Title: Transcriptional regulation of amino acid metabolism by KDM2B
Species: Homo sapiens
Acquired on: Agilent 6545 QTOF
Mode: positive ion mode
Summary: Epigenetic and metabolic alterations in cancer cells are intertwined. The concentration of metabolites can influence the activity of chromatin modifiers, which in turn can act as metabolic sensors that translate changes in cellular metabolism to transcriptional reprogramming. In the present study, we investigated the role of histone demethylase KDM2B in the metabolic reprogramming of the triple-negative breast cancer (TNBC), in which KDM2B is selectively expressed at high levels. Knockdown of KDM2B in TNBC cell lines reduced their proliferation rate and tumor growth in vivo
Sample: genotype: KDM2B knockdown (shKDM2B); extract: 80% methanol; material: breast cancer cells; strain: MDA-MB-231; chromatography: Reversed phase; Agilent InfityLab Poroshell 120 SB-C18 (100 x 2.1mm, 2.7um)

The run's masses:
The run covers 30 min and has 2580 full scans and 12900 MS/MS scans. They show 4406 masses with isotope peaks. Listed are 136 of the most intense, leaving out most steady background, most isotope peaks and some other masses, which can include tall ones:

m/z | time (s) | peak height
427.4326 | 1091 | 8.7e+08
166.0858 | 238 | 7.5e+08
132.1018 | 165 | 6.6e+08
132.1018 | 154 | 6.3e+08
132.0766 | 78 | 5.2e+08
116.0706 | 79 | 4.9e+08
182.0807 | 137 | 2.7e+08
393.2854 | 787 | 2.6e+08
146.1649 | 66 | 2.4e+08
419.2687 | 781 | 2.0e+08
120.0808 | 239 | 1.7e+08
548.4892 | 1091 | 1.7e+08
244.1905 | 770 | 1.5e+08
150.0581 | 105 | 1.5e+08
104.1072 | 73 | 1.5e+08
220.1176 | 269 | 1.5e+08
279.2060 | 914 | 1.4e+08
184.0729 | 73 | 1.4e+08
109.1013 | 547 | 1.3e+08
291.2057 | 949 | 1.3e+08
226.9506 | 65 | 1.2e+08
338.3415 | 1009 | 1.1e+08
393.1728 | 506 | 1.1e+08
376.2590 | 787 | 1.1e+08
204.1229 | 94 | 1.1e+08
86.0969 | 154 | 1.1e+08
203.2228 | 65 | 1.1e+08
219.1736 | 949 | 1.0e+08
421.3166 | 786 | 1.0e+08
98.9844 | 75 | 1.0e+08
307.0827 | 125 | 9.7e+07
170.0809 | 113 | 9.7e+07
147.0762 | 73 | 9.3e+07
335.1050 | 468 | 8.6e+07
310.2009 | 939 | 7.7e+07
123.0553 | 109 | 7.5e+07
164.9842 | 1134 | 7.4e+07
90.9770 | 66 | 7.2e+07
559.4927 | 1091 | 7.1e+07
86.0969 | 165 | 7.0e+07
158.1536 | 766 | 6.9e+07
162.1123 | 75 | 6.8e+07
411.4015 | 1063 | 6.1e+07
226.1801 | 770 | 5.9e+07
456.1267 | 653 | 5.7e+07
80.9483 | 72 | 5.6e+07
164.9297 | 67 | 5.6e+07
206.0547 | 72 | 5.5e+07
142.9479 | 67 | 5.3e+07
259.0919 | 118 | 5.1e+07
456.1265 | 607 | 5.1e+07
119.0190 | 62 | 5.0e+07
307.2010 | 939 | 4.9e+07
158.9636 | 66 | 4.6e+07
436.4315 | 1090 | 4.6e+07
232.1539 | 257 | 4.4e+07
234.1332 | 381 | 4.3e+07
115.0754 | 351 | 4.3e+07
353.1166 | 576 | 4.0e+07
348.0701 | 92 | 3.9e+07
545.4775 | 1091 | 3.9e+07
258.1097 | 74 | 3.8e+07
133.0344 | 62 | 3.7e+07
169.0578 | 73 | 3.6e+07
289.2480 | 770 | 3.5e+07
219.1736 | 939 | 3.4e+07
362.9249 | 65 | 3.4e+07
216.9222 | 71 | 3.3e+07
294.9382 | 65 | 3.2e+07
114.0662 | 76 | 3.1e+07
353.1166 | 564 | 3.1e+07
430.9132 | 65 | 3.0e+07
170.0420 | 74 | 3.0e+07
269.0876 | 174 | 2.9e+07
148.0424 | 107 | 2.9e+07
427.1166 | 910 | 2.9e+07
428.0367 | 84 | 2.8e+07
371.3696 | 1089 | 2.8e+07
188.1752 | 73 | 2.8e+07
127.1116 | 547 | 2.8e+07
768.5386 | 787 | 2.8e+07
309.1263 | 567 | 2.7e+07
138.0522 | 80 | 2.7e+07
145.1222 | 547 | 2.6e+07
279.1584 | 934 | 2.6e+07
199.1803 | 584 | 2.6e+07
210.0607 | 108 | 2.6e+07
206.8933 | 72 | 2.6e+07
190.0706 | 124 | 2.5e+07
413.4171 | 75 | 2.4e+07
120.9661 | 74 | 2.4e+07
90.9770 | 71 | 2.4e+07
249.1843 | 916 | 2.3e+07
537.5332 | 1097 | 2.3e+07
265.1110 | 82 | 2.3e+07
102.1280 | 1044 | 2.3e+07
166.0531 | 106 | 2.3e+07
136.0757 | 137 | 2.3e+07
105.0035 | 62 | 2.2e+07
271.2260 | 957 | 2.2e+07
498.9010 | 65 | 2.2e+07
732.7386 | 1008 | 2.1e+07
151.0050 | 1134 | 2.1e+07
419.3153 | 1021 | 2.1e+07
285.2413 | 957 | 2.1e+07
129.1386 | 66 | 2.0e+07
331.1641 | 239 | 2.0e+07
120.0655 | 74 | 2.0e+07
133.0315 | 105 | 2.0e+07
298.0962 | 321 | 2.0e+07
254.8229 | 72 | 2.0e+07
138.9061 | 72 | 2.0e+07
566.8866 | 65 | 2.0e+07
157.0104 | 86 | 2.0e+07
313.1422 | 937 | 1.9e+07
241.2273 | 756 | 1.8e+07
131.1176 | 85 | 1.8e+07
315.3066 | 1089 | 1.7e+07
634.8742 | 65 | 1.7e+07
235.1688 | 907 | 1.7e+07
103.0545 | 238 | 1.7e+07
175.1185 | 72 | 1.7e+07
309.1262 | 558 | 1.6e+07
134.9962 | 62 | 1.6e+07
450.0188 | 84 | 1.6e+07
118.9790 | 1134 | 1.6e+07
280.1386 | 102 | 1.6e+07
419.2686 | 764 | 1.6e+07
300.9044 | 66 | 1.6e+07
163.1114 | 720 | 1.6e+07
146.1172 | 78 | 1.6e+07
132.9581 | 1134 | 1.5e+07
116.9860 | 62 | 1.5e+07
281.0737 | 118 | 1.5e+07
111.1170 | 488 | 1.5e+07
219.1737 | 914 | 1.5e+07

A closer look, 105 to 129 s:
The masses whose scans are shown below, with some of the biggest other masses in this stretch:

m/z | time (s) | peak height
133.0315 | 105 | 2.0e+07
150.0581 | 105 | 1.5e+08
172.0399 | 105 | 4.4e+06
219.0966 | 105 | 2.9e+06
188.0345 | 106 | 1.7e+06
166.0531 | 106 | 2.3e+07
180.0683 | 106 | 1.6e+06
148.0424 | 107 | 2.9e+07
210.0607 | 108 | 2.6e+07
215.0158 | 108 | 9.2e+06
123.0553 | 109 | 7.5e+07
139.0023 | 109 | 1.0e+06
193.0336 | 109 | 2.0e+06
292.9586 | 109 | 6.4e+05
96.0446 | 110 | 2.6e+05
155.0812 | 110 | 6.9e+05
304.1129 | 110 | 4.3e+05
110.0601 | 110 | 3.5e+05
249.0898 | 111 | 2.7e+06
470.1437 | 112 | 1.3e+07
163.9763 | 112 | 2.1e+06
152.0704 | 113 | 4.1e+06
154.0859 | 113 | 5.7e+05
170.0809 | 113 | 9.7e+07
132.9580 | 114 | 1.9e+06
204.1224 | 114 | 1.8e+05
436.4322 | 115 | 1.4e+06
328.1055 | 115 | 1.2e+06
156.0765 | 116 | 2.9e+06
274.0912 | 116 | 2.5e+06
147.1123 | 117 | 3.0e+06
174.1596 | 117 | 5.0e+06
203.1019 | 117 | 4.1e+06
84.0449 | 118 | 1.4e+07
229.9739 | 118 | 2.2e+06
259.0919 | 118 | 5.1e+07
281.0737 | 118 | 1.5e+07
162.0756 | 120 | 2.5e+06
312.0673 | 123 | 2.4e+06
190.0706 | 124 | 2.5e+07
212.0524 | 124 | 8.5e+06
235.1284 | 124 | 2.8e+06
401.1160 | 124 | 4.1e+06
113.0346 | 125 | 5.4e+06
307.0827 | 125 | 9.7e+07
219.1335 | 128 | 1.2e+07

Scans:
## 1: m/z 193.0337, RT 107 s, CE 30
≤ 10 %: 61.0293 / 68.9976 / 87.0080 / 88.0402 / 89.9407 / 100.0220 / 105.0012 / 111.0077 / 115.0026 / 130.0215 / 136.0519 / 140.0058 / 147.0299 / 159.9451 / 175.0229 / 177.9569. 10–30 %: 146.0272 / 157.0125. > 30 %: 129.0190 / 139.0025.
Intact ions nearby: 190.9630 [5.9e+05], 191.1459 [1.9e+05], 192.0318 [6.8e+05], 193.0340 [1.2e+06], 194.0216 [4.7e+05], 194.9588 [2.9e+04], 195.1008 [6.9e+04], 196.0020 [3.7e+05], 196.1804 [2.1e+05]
[M+H]+ of Citric acid (C6H8O7); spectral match. O=C(O)CC(O)(CC(=O)O)C(=O)O.
Annotated peaks:
  68.9976: C3HO2+
  111.0077: C5H3O3+
  115.0026: C4H3O4+
  129.0190: C5H5O4+
  147.0299: C5H7O5+

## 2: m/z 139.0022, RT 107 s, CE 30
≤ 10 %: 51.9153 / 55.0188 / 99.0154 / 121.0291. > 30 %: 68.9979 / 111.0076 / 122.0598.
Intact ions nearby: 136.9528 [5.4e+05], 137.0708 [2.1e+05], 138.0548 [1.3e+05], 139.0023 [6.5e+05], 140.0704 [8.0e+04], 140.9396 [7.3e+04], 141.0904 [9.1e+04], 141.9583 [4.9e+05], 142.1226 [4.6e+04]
Appears at about the same time as scan 1, which has this ion among its fragments, so it may be a piece formed before the scan. Without that clue: Ion formula C6H3O4+; adduct and structure open. Possibly formed in the source. (p = 1.00).
Annotated peaks:
  55.0188: C3H3O+
  68.9979: C3HO2+
  111.0076: C5H3O3+

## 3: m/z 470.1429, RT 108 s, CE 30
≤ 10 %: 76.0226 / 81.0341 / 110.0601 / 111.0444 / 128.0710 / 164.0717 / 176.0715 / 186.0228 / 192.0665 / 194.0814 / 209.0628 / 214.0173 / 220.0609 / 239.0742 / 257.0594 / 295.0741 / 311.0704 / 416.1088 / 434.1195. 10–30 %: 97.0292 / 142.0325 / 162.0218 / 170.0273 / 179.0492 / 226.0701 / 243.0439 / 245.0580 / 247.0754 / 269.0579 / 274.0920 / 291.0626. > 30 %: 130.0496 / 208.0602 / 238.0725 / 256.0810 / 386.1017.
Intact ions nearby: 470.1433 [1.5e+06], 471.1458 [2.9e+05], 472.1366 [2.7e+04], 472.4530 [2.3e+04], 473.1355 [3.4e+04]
Likely formula C16H27N3O11S ([M+H]+, ion C16H28N3O11S+). (p = 0.92). Likely class: Carboxylic acids and derivatives.
Annotated peaks:
  76.0226: C2H6NS+
  81.0341: C5H5O+
  97.0292: C5H5O2+
  110.0601: C6H8NO+
  111.0444: C6H7O2+
  128.0710: C6H10NO2+
  130.0496: C5H8NO3+
  142.0325: C6H8NOS+
  164.0717: C9H10NO2+
  170.0273: C7H8NO2S+
  176.0715: C10H10NO2+
  186.0228: C7H8NO3S+
  192.0665: C10H10NO3+
  194.0814: C10H12NO3+
  208.0602: C10H10NO4+
  214.0173: C8H8NO4S+
  220.0609: C11H10NO4+
  226.0701: C14H12NS+
  238.0725: C11H12NO5+
  243.0439: C9H11N2O4S+
  247.0754: C9H15N2O4S+
  257.0594: C10H13N2O4S+
  274.0920: C11H16NO7+
  291.0626: C13H11N2O6+
  311.0704: C13H15N2O5S+
  386.1017: C15H20N3O7S+
Chance of each structure for C16H27N3O11S [M+H]+:
  O=C(O)CNC(=O)C(CS)NC(=O)CCC(NCC(=O)C(O)C(O)C(O)CO)C(=O)O (in silico): 7%
  O=CC(NC(CCC(=O)NC(CS)C(=O)NCC(=O)O)C(=O)O)C(O)C(O)C(O)CO (in silico): 6%
  none of these: 87%

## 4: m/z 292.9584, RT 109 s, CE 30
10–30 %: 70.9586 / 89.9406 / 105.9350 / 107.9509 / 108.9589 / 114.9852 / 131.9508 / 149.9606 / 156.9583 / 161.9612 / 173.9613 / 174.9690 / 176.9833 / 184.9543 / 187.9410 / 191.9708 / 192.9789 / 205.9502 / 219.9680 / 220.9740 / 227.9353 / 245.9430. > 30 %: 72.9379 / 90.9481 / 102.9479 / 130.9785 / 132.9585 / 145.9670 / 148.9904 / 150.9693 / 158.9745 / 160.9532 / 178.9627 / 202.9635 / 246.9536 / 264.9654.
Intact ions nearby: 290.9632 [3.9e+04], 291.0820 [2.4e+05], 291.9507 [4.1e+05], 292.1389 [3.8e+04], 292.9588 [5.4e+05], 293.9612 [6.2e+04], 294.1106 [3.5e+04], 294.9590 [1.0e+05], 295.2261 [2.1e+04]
Likely inorganic or metal-containing ion. (p = 0.80)

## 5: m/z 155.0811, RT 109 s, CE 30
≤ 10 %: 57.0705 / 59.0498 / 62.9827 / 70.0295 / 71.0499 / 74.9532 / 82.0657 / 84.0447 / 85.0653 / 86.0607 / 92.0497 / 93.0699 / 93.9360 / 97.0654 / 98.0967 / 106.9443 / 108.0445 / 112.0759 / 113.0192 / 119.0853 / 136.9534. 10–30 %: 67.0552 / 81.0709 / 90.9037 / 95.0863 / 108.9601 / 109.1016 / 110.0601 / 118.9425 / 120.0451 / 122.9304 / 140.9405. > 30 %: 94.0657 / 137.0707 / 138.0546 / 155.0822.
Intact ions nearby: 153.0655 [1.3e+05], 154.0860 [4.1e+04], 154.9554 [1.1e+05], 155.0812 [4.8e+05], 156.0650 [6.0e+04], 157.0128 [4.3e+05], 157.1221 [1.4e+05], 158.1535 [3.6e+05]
Likely formula C7H10N2O2 ([M+H]+, ion C7H11N2O2+). (p = 0.75).
Annotated peaks:
  67.0552: C5H7+
  70.0295: C3H4NO+
  81.0709: C6H9+
  82.0657: C5H8N+
  84.0447: C4H6NO+
  94.0657: C6H8N+
  110.0601: C6H8NO+
  112.0759: C6H10NO+
  120.0451: C7H6NO+
  137.0707: C7H9N2O+
  138.0546: C7H8NO2+
  155.0822: precursor

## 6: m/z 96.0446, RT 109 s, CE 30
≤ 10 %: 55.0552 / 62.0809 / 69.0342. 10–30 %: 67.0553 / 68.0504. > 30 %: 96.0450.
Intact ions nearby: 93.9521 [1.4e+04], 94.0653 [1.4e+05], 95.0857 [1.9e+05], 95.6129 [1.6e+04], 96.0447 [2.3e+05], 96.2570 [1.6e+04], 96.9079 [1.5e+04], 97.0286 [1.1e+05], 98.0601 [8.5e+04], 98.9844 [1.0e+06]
Precursor loses HCN to 69.0342, CO to 68.0504. Small ions: 69.0342 C4H5O+.

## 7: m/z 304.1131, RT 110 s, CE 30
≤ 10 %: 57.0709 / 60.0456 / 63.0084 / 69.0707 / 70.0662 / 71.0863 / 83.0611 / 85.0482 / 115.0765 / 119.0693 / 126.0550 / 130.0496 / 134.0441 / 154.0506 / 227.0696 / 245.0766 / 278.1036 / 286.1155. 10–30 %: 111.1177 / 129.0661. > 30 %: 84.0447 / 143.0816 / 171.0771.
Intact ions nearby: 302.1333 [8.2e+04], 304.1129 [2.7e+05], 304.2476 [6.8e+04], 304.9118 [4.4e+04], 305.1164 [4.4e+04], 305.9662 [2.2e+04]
Likely formula C11H17N3O7 ([M+H]+, ion C11H18N3O7+). (p = 0.98).
Annotated peaks:
  57.0709: C4H9+
  69.0707: C5H9+
  71.0863: C5H11+
  83.0611: C4H7N2+
  84.0447: C4H6NO+
  111.1177: C8H15+
  126.0550: C6H8NO2+
  129.0661: C5H9N2O2+
  130.0496: C5H8NO3+
  143.0816: C6H11N2O2+
  171.0771: C7H11N2O3+
Chance of each structure for C11H17N3O7 [M+H]+:
  CC(=O)NC(CCC(N)=O)C(=O)NC(CC(=O)O)C(=O)O (in silico): 16%
  CC(=O)NC(=O)CCC(N)C(=O)NC(CC(=O)O)C(=O)O (in silico): 5%
  none of these: 79%

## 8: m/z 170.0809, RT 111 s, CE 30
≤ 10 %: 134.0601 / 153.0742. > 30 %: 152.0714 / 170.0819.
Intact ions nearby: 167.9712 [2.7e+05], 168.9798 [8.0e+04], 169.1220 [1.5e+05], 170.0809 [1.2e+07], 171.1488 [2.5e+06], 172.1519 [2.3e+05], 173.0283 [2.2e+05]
[M+H]+ of C8H11NO3, probably pyridoxine, Cc1ncc(CO)c(CO)c1O. (p = 0.79). Likely class: Pyridines and derivatives.
Annotated peaks:
  134.0601: C8H8NO+
  152.0714: C8H10NO2+
  170.0819: precursor
Chance of each structure for C8H11NO3 [M+H]+:
  pyridoxine, Cc1ncc(CO)c(CO)c1O: 79%
  none of these: 21%

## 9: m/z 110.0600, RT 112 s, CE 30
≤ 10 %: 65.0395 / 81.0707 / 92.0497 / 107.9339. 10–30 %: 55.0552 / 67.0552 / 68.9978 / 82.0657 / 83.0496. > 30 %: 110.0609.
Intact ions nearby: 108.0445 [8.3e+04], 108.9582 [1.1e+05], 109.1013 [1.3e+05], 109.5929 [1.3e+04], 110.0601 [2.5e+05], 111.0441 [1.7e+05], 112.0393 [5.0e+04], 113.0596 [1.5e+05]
Ion formula C6H8NO+; adduct and structure open. (p = 0.97).
Annotated peaks:
  55.0552: C4H7+
  65.0395: C5H5+
  67.0552: C5H7+
  82.0657: C5H8N+
  83.0496: C5H7O+
  92.0497: C6H6N+
  110.0609: precursor

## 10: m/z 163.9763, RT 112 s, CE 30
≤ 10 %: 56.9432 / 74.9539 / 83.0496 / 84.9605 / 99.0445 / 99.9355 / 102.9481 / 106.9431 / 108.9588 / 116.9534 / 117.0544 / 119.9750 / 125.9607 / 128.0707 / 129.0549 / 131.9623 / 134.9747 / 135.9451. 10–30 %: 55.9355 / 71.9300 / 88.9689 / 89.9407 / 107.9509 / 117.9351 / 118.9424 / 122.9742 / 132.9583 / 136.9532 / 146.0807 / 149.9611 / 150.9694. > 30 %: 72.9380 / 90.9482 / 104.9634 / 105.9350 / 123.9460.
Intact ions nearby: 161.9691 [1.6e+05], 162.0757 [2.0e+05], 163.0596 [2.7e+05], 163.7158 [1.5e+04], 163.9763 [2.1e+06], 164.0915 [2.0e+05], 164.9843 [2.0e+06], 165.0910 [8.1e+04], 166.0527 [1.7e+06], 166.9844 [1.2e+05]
Likely inorganic or metal-containing ion. (p = 0.80)

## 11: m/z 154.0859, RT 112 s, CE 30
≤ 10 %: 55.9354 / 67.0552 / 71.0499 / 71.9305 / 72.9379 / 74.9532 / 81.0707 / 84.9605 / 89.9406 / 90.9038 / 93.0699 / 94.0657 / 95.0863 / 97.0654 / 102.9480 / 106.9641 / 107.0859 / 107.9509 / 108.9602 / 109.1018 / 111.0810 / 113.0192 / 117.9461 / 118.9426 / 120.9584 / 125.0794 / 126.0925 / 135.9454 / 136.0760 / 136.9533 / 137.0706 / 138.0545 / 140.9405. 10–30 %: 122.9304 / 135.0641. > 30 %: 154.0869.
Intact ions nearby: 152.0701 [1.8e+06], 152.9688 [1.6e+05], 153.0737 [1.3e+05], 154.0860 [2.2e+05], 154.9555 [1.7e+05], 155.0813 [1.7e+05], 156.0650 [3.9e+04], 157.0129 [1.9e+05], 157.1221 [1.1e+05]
Best ion formula, uncertain: C8H12NO2+.

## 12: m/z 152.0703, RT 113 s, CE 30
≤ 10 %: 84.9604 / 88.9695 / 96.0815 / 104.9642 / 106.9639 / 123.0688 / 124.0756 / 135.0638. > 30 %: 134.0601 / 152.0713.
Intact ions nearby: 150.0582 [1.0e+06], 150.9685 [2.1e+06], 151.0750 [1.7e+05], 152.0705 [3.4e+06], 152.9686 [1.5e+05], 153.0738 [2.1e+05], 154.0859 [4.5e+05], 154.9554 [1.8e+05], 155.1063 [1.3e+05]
Comes out with scan 8, and together they fit one molecule, C8H11NO3, as [M+H]+ there and [M+H-H2O]+ here. So this ion is probably C8H10NO2+.
Annotated peaks:
  124.0756: C7H10NO+
  134.0601: C8H8NO+
  152.0713: precursor

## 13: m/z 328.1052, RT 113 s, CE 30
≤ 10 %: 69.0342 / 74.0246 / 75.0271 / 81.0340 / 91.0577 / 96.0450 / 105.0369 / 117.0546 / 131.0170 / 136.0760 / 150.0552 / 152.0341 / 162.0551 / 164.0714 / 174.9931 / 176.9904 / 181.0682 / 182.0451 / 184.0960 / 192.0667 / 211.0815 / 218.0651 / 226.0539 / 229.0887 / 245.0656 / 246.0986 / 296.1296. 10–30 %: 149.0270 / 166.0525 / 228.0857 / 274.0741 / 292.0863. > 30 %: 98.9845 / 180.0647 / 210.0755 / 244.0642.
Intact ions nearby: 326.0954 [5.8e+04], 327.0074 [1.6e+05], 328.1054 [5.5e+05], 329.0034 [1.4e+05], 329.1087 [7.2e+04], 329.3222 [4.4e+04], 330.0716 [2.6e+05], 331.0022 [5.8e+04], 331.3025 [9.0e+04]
Likely formula C11H21NO8S ([M+H]+, ion C11H22NO8S+).

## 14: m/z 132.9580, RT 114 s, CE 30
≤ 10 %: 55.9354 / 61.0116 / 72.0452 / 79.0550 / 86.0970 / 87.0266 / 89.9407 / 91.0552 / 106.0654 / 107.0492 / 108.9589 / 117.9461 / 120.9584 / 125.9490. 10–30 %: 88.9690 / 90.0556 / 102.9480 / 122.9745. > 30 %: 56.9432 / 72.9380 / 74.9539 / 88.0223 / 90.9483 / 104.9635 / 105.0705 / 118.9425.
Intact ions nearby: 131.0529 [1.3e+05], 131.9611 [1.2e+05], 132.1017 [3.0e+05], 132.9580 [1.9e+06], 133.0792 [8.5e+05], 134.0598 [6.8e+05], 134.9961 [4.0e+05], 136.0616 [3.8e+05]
Likely inorganic or metal-containing ion. (p = 0.80)

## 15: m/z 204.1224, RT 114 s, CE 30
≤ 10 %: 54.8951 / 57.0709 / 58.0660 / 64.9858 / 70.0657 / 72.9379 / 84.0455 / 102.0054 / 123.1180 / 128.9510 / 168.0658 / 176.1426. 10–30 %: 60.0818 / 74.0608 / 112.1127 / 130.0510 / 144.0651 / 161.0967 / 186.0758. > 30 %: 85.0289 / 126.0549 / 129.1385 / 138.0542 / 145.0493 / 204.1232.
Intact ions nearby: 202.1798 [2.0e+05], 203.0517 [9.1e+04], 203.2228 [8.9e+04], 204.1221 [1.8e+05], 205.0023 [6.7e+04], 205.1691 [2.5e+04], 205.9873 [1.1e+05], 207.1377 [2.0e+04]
Ion formula C9H18NO4+; adduct and structure open. (p = 0.99).
Annotated peaks:
  57.0709: C4H9+
  58.0660: C3H8N+
  60.0818: C3H10N+
  70.0657: C4H8N+
  74.0608: C3H8NO+
  84.0455: C4H6NO+
  85.0289: C4H5O2+
  112.1127: C7H14N+
  126.0549: C6H8NO2+
  130.0510: C5H8NO3+
  144.0651: C6H10NO3+
  145.0493: C6H9O4+
  204.1232: precursor

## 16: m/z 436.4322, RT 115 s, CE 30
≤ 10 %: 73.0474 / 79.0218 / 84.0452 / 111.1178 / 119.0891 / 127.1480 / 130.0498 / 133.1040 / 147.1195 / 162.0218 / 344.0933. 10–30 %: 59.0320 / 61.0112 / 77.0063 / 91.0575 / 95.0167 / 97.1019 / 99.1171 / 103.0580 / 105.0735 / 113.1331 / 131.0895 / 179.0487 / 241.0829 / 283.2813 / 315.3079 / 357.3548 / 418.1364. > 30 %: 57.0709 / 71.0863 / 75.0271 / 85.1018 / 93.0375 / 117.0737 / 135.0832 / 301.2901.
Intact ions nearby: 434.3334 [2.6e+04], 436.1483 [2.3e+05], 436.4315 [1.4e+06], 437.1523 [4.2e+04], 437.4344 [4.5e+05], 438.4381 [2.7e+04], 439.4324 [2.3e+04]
Small ions: 130.0498 C5H8NO3+, 127.1480 C9H19+, 113.1331 C8H17+, 111.1178 C8H15+, 99.1171 C7H15+, 97.1019 C7H13+, 85.1018 C6H13+, 84.0452 C4H6NO+, 71.0863 C5H11+.

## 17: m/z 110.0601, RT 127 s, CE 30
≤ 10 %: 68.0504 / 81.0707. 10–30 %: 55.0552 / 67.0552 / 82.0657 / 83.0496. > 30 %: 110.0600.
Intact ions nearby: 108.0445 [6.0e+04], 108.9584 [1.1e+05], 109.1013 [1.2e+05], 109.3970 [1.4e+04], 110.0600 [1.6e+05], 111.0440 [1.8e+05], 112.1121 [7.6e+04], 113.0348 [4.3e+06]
Ion formula C6H8NO+; adduct and structure open. (p = 0.97).
Annotated peaks:
  55.0552: C4H7+
  67.0552: C5H7+
  68.0504: C4H6N+
  82.0657: C5H8N+
  83.0496: C5H7O+
  110.0600: precursor

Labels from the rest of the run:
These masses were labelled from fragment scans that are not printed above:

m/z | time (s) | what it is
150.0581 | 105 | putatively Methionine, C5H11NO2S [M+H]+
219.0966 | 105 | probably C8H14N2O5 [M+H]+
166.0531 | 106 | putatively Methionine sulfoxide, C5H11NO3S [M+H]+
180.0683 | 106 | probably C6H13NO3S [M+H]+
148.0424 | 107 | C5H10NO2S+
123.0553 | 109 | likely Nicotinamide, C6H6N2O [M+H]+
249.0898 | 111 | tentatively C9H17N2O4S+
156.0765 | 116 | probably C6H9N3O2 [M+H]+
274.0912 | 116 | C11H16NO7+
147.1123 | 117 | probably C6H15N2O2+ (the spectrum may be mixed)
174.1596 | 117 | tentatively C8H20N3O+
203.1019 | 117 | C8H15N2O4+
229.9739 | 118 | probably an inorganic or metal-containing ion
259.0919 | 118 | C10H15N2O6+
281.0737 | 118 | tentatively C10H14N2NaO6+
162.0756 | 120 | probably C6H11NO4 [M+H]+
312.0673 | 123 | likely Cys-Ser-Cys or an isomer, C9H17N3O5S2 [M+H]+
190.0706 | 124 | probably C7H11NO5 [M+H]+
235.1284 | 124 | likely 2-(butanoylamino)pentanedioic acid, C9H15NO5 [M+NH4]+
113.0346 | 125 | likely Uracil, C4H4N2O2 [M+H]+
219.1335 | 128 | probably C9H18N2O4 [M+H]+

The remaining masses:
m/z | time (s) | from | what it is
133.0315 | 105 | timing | probably [M+H-NH3]+ of the molecule that gives 150.0581 (putatively Methionine)
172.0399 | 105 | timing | probably [M+Na]+ of the molecule that gives 150.0581 (putatively Methionine)
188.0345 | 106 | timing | probably [M+Na]+ of the molecule that gives 166.0531 (putatively Methionine sulfoxide)
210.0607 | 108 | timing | probably [M+NH4]+ of the molecule that gives 193.0336 (putatively Citric acid)
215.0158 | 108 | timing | probably [M+Na]+ of the molecule that gives 193.0336 (putatively Citric acid)
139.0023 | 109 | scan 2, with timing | C6H3O4+, probably an in-source fragment of the molecule that gives 193.0336 (putatively Citric acid)
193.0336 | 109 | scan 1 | putatively Citric acid, C6H8O7 [M+H]+
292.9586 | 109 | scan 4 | probably an inorganic or metal-containing ion
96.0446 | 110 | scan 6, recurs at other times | unassigned (perhaps background, or a peak's tail)
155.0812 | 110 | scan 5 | probably C7H10N2O2 [M+H]+
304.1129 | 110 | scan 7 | probably C11H17N3O7 [M+H]+
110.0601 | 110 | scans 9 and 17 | C6H8NO+
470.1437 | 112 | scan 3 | probably C16H27N3O11S [M+H]+
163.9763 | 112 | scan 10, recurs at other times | probably an inorganic or metal-containing ion (perhaps background, or a peak's tail)
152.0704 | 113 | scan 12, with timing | probably [M+H-H2O]+ of the molecule that gives 170.0809 (likely pyridoxine)
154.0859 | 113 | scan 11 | tentatively C8H12NO2+
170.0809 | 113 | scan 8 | likely pyridoxine, C8H11NO3 [M+H]+
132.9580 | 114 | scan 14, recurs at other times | probably an inorganic or metal-containing ion (perhaps background, or a peak's tail)
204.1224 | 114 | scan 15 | C9H18NO4+
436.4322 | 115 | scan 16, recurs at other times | unassigned (perhaps background, or a peak's tail)
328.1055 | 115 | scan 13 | probably C11H21NO8S [M+H]+
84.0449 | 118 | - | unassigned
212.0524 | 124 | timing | probably [M+Na]+ of the molecule that gives 190.0706 (C7H11NO5)
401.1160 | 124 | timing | probably [2M+Na]+ of the molecule that gives 190.0706 (C7H11NO5)
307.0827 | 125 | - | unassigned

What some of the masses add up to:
- At 105 s, 3 masses probably come from one molecule, putatively Methionine (C5H11NO2S): 150.0581 [M+H]+, 172.0399 [M+Na]+ and 133.0315 [M+H-NH3]+.
- At 106 s, 2 masses probably come from one molecule, putatively Methionine sulfoxide (C5H11NO3S): 166.0531 [M+H]+ and 188.0345 [M+Na]+.
- At 109 s, 4 masses probably come from one molecule, putatively Citric acid (C6H8O7): 193.0336 [M+H]+, 215.0158 [M+Na]+, 210.0607 [M+NH4]+ and 139.0023 fragment.
- At 113 s, 2 masses probably come from one molecule, likely pyridoxine (C8H11NO3): 170.0809 [M+H]+ and 152.0704 [M+H-H2O]+.
- At 124 s, 3 masses probably come from one molecule, C7H11NO5: 190.0706 [M+H]+, 212.0524 [M+Na]+ and 401.1160 [2M+Na]+.